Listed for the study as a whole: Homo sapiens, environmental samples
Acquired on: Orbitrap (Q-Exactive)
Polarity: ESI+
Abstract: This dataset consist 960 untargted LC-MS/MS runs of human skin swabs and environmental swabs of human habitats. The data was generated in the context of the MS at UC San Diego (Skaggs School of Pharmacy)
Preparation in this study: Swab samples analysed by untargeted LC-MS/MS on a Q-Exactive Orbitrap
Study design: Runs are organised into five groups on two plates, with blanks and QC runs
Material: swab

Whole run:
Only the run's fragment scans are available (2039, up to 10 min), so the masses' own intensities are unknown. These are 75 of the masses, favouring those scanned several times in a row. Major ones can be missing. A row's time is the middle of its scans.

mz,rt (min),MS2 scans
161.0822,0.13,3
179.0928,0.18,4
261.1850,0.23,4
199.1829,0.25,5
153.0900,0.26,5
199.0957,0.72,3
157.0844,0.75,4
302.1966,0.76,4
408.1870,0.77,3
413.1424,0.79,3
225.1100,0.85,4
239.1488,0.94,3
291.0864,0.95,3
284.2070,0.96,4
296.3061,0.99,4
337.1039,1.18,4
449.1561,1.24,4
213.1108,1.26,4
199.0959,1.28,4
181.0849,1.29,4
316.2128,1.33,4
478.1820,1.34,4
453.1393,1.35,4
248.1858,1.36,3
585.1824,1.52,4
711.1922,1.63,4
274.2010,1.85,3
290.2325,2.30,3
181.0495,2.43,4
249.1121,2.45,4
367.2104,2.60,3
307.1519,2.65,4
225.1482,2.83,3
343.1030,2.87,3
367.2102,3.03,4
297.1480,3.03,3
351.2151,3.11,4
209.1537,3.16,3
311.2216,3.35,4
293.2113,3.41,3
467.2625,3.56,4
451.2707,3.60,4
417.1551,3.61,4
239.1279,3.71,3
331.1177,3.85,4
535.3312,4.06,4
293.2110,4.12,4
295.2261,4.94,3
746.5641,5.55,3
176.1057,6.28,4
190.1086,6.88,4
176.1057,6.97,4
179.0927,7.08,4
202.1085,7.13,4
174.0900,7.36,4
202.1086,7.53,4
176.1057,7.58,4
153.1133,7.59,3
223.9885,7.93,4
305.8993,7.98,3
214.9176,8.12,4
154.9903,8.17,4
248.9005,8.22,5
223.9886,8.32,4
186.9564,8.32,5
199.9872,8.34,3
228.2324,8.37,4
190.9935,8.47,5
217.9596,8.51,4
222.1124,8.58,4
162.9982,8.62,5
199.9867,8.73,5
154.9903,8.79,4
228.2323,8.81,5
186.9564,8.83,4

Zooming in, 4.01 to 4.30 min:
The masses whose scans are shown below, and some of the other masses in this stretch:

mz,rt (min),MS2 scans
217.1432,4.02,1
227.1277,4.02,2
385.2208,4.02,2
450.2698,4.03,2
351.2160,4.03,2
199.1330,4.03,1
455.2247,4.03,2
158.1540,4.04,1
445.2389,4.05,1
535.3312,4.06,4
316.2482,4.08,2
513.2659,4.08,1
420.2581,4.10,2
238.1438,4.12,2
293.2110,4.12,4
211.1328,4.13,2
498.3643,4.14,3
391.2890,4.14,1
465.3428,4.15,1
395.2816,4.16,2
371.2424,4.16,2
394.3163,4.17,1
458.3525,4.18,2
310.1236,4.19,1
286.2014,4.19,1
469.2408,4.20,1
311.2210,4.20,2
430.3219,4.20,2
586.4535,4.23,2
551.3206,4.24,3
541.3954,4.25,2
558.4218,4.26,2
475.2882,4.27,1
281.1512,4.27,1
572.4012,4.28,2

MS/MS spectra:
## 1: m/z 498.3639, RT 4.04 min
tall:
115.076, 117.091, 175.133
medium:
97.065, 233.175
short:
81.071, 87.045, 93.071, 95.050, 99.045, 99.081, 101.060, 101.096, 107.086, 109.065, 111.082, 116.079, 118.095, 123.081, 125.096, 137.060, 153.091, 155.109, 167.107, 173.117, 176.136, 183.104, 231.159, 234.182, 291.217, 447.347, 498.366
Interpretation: Ion C24H52NO9+, likely [M+NH4]+ of C24H48O9; structure open.
Annotated peaks:
498.366 precursor
233.175 C12H25O4+
231.159 C12H23O4+
175.133 C9H19O3+
173.117 C9H17O3+
117.091 C6H13O2+
115.076 C6H11O2+
101.096 C6H13O+
101.060 C5H9O2+
99.081 C6H11O+
97.065 C6H9O+

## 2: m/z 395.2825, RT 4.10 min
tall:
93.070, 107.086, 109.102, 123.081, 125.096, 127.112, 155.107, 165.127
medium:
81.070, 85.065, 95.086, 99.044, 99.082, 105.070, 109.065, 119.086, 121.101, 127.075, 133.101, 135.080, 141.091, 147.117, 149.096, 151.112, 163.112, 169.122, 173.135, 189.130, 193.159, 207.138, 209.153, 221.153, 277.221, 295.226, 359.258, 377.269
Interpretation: Tentative formulas, best first: C20H43O5S+, score 0.16; C22H40N2O2P+, score 0.10. Low-mass fragments fit 163.112 C11H15O+, 155.107 C9H15O2+, 151.112 C10H15O+, 147.117 C11H15+, 141.091 C8H13O2+, 133.101 C10H13+, 127.112 C8H15O+, 127.075 C7H11O2+, 121.101 C9H13+, 119.086 C9H11+, 109.102 C8H13+, 109.065 C7H9O+, 107.086 C8H11+, 105.070 C8H9+, 99.044 C5H7O2+, 95.086 C7H11+, 93.070 C7H9+, 85.065 C5H9O+, 81.070 C6H9+.

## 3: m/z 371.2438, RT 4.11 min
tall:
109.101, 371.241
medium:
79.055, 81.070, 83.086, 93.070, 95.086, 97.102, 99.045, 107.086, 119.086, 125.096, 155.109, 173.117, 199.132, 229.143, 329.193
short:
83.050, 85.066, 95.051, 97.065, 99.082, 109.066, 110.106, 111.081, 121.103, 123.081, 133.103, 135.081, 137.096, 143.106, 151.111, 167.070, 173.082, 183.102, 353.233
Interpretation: Ion formula probably C20H35O6+. A better scan would help confirm this.
Annotated peaks:
371.241 precursor
353.233 C20H33O5+ (H2O lost)
229.143 C12H21O4+ (C8H14O2 lost)
199.132 C11H19O3+ (C9H16O3 lost)
183.102 C10H15O3+ (C10H20O3 lost)
173.117 C9H17O3+ (C11H18O3 lost)
173.082 C8H13O4+ (C12H22O2 lost)
167.070 C9H11O3+
151.111 C10H15O+
143.106 C8H15O2+
137.096 C9H13O+
119.086 C9H11+
111.081 C7H11O+
109.101 C8H13+
107.086 C8H11+
99.045 C5H7O2+
97.102 C7H13+
97.065 C6H9O+
95.086 C7H11+
93.070 C7H9+
83.086 C6H11+
83.050 C5H7O+
81.070 C6H9+
79.055 C6H7+

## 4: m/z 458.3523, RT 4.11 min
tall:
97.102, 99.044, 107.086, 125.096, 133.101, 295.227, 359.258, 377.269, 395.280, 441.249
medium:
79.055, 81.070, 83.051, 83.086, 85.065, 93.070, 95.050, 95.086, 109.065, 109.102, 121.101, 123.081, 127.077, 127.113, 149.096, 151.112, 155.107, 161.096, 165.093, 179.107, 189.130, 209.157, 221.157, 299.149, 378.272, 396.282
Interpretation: Low-mass fragments fit 155.107 C9H15O2+, 151.112 C10H15O+, 149.096 C10H13O+, 133.101 C10H13+, 121.101 C9H13+, 109.102 C8H13+, 109.065 C7H9O+, 107.086 C8H11+, 99.044 C5H7O2+, 97.102 C7H13+, 95.086 C7H11+, 95.050 C6H7O+, 93.070 C7H9+, 85.065 C5H9O+, 83.086 C6H11+, 81.070 C6H9+, 79.055 C6H7+.

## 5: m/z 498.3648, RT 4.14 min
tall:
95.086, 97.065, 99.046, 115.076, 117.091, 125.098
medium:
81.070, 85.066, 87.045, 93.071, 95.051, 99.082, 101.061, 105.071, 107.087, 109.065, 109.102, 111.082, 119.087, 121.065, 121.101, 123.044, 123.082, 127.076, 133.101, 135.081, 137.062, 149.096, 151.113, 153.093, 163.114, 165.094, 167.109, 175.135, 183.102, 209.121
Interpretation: Ion formula probably C24H52NO9+. A better scan would help confirm this.

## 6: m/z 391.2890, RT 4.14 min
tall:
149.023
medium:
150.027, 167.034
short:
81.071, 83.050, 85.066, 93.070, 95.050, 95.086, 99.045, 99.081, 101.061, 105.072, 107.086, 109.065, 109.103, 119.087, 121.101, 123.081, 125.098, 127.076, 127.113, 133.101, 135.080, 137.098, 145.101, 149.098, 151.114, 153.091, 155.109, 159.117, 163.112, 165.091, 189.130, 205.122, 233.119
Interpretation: Low-mass fragments fit 107.086 C8H11+, 99.045 C5H7O2+, 95.086 C7H11+.

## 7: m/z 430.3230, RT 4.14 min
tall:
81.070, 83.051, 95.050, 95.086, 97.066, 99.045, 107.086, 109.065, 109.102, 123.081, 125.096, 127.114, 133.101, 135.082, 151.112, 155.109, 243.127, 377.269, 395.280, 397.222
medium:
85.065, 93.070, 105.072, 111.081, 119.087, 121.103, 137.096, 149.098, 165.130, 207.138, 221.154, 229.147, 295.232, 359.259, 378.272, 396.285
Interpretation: Low-mass fragments fit 151.112 C10H15O+, 137.096 C9H13O+, 133.101 C10H13+, 111.081 C7H11O+, 109.102 C8H13+, 109.065 C7H9O+, 107.086 C8H11+, 99.045 C5H7O2+, 95.086 C7H11+, 95.050 C6H7O+, 93.070 C7H9+, 85.065 C5H9O+, 81.070 C6H9+.

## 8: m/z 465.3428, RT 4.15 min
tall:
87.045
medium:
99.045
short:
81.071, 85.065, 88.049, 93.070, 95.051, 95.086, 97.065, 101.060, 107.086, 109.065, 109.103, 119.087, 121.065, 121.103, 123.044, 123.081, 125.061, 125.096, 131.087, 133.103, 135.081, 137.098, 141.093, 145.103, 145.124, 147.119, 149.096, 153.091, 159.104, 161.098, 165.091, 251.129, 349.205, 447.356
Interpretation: Ion formula probably C24H49O8+. This ion alone may not settle the call.
Annotated peaks:
165.091 C10H13O2+
149.096 C10H13O+
123.044 C7H7O2+
109.065 C7H9O+
107.086 C8H11+
101.060 C5H9O2+
99.045 C5H7O2+
95.086 C7H11+
93.070 C7H9+
87.045 C4H7O2+
85.065 C5H9O+

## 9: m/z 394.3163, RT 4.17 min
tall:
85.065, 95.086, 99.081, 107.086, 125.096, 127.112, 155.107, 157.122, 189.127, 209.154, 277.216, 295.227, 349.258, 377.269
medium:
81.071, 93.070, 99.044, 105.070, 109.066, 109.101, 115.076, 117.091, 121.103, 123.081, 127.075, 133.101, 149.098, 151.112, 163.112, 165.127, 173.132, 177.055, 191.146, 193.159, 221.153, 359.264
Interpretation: Ion formula probably C20H44NO6+. This spectrum alone may not be enough to confirm it.
Annotated peaks:
349.258 C18H37O6+ (C2H7N lost)
295.227 C18H31O3+
277.216 C18H29O2+
209.154 C13H21O2+
193.159 C13H21O+
189.127 C13H17O+
173.132 C13H17+
165.127 C11H17O+
163.112 C11H15O+
157.122 C9H17O2+
155.107 C9H15O2+
151.112 C10H15O+
133.101 C10H13+
127.112 C8H15O+
127.075 C7H11O2+
117.091 C6H13O2+
115.076 C6H11O2+
109.101 C8H13+
107.086 C8H11+
105.070 C8H9+
99.081 C6H11O+
99.044 C5H7O2+
95.086 C7H11+
93.070 C7H9+
85.065 C5H9O+
81.071 C6H9+

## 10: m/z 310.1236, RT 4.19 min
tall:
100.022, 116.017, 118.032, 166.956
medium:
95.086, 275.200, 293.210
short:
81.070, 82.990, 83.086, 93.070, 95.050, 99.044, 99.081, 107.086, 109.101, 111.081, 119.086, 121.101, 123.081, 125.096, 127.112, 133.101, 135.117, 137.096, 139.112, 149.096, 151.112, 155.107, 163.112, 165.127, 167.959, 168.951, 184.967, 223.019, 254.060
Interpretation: Low-mass fragments fit 151.112 C10H15O+, 139.112 C9H15O+, 109.101 C8H13+, 107.086 C8H11+, 99.081 C6H11O+, 99.044 C5H7O2+, 95.086 C7H11+, 93.070 C7H9+, 81.070 C6H9+.

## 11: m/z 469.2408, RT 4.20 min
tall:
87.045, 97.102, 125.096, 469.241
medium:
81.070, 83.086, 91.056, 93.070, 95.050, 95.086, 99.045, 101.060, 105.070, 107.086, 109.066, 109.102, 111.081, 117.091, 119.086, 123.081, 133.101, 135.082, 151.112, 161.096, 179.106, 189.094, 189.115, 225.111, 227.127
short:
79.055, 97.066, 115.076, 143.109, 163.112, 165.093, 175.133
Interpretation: Ion C22H38NaO9+, likely [M+Na]+ of C22H38O9; structure open. A better scan would help confirm this.
Annotated peaks:
469.241 precursor
227.127 C12H19O4+
179.106 C11H15O2+
175.133 C9H19O3+
163.112 C11H15O+
161.096 C11H13O+
151.112 C10H15O+
133.101 C10H13+
119.086 C9H11+
117.091 C6H13O2+
115.076 C6H11O2+
111.081 C7H11O+
109.102 C8H13+
107.086 C8H11+
105.070 C8H9+
101.060 C5H9O2+
99.045 C5H7O2+
97.102 C7H13+
95.086 C7H11+
95.050 C6H7O+
93.070 C7H9+
87.045 C4H7O2+
83.086 C6H11+
81.070 C6H9+
79.055 C6H7+

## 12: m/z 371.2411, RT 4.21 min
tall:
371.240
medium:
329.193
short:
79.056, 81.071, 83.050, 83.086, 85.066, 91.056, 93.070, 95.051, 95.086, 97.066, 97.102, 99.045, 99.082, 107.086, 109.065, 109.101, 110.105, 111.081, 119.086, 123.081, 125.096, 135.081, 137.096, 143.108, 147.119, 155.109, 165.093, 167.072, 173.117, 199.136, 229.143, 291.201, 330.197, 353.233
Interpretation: Precursor loses C3H6 to 329.193. Low-mass fragments fit 173.117 C9H17O3+, 137.096 C9H13O+, 119.086 C9H11+, 111.081 C7H11O+, 109.101 C8H13+, 109.065 C7H9O+, 107.086 C8H11+, 99.045 C5H7O2+, 97.102 C7H13+, 95.086 C7H11+, 93.070 C7H9+, 83.086 C6H11+, 83.050 C5H7O+.

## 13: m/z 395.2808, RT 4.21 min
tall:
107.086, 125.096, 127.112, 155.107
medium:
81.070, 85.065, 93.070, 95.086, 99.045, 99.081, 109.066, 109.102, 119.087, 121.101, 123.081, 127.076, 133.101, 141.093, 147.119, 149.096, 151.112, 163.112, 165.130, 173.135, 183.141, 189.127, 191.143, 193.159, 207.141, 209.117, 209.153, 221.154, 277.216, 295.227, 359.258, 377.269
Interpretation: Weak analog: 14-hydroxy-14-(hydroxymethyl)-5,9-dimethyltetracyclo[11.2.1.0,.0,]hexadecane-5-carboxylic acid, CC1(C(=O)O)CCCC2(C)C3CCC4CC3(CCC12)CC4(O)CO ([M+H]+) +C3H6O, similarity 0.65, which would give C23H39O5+. Tentative formulas, best first: C23H39O5+, score 0.78. If C23H39O5+: fragment formulas: 377.269 C23H37O4+, 359.258 C23H35O3+, 295.227 C18H31O3+, 277.216 C18H29O2+, 221.154 C14H21O2+, 209.153 C13H21O2+, 209.117 C12H17O3+, 193.159 C13H21O+, 191.143 C13H19O+, 189.127 C13H17O+, 163.112 C11H15O+, 155.107 C9H15O2+, 151.112 C10H15O+, 149.096 C10H13O+, 133.101 C10H13+, 127.112 C8H15O+, 127.076 C7H11O2+, 121.101 C9H13+, 109.102 C8H13+, 107.086 C8H11+, 99.081 C6H11O+, 99.045 C5H7O2+, 95.086 C7H11+, 93.070 C7H9+, 85.065 C5H9O+, 81.070 C6H9+.

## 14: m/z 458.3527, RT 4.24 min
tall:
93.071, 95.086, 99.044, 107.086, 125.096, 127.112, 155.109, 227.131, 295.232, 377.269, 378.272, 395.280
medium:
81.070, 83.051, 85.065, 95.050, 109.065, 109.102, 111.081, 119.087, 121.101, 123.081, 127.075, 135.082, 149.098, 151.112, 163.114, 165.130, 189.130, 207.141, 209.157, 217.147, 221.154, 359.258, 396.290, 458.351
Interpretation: Low-mass fragments fit 151.112 C10H15O+, 127.112 C8H15O+, 127.075 C7H11O2+, 121.101 C9H13+, 111.081 C7H11O+, 109.102 C8H13+, 109.065 C7H9O+, 107.086 C8H11+, 99.044 C5H7O2+, 95.086 C7H11+, 95.050 C6H7O+, 85.065 C5H9O+, 81.070 C6H9+.

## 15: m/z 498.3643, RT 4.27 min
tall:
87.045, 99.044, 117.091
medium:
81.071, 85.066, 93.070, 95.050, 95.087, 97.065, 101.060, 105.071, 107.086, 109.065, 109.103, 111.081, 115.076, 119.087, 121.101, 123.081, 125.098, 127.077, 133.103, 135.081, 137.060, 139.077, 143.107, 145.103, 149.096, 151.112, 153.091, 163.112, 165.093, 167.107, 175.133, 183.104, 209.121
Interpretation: Ion formula probably C24H52NO9+. A better scan would help confirm this.
Annotated peaks:
209.121 C15H15N+•
183.104 C13H13N+•
175.133 C9H19O3+
167.107 C10H15O2+
163.112 C11H15O+
153.091 C9H13O2+
151.112 C10H15O+
149.096 C10H13O+
143.107 C8H15O2+
137.060 C8H9O2+
121.101 C9H13+
117.091 C6H13O2+
115.076 C6H11O2+
111.081 C7H11O+
109.065 C7H9O+
107.086 C8H11+
101.060 C5H9O2+
99.044 C5H7O2+
97.065 C6H9O+
95.050 C6H7O+
93.070 C7H9+
87.045 C4H7O2+

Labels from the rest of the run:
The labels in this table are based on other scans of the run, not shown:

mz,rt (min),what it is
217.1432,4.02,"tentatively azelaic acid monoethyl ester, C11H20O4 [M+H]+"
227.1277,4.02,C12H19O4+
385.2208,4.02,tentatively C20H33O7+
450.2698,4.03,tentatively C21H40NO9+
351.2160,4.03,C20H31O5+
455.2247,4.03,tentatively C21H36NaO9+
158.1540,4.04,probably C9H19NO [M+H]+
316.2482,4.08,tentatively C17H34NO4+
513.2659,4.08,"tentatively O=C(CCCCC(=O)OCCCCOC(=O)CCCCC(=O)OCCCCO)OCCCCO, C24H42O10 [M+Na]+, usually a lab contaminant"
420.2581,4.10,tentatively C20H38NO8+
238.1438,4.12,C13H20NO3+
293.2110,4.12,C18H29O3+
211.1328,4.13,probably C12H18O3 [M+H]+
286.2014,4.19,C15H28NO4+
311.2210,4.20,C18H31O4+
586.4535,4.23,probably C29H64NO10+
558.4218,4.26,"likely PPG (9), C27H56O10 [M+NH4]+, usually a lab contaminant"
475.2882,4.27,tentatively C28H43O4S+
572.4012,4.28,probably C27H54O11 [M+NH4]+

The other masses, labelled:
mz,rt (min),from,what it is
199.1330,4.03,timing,probably [M+H-H2O]+ of the molecule that gives 217.1432 (tentatively azelaic acid monoethyl ester)
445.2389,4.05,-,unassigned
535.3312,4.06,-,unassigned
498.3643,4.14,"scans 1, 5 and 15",probably C24H48O9 [M+NH4]+
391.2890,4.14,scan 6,unassigned
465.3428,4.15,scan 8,tentatively C24H49O8+
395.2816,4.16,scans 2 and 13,unassigned
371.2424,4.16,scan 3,tentatively C20H35O6+
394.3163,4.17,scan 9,tentatively C20H44NO6+
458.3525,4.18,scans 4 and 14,unassigned
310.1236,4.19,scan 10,unassigned
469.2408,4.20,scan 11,probably C22H38O9 [M+Na]+
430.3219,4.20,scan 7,unassigned
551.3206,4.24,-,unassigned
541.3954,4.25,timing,"probably [M+H]+ of the molecule that gives 558.4218 (likely PPG (9)), usually a lab contaminant"
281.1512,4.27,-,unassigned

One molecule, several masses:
- At 4.02 min, 2 masses probably come from one molecule, tentatively azelaic acid monoethyl ester (C11H20O4): 217.1432 [M+H]+ and 199.1330 [M+H-H2O]+.
- At 4.26 min, 2 masses probably come from one molecule, likely PPG (9) (C27H56O10), usually a lab contaminant: 558.4218 [M+NH4]+ and 541.3954 [M+H]+.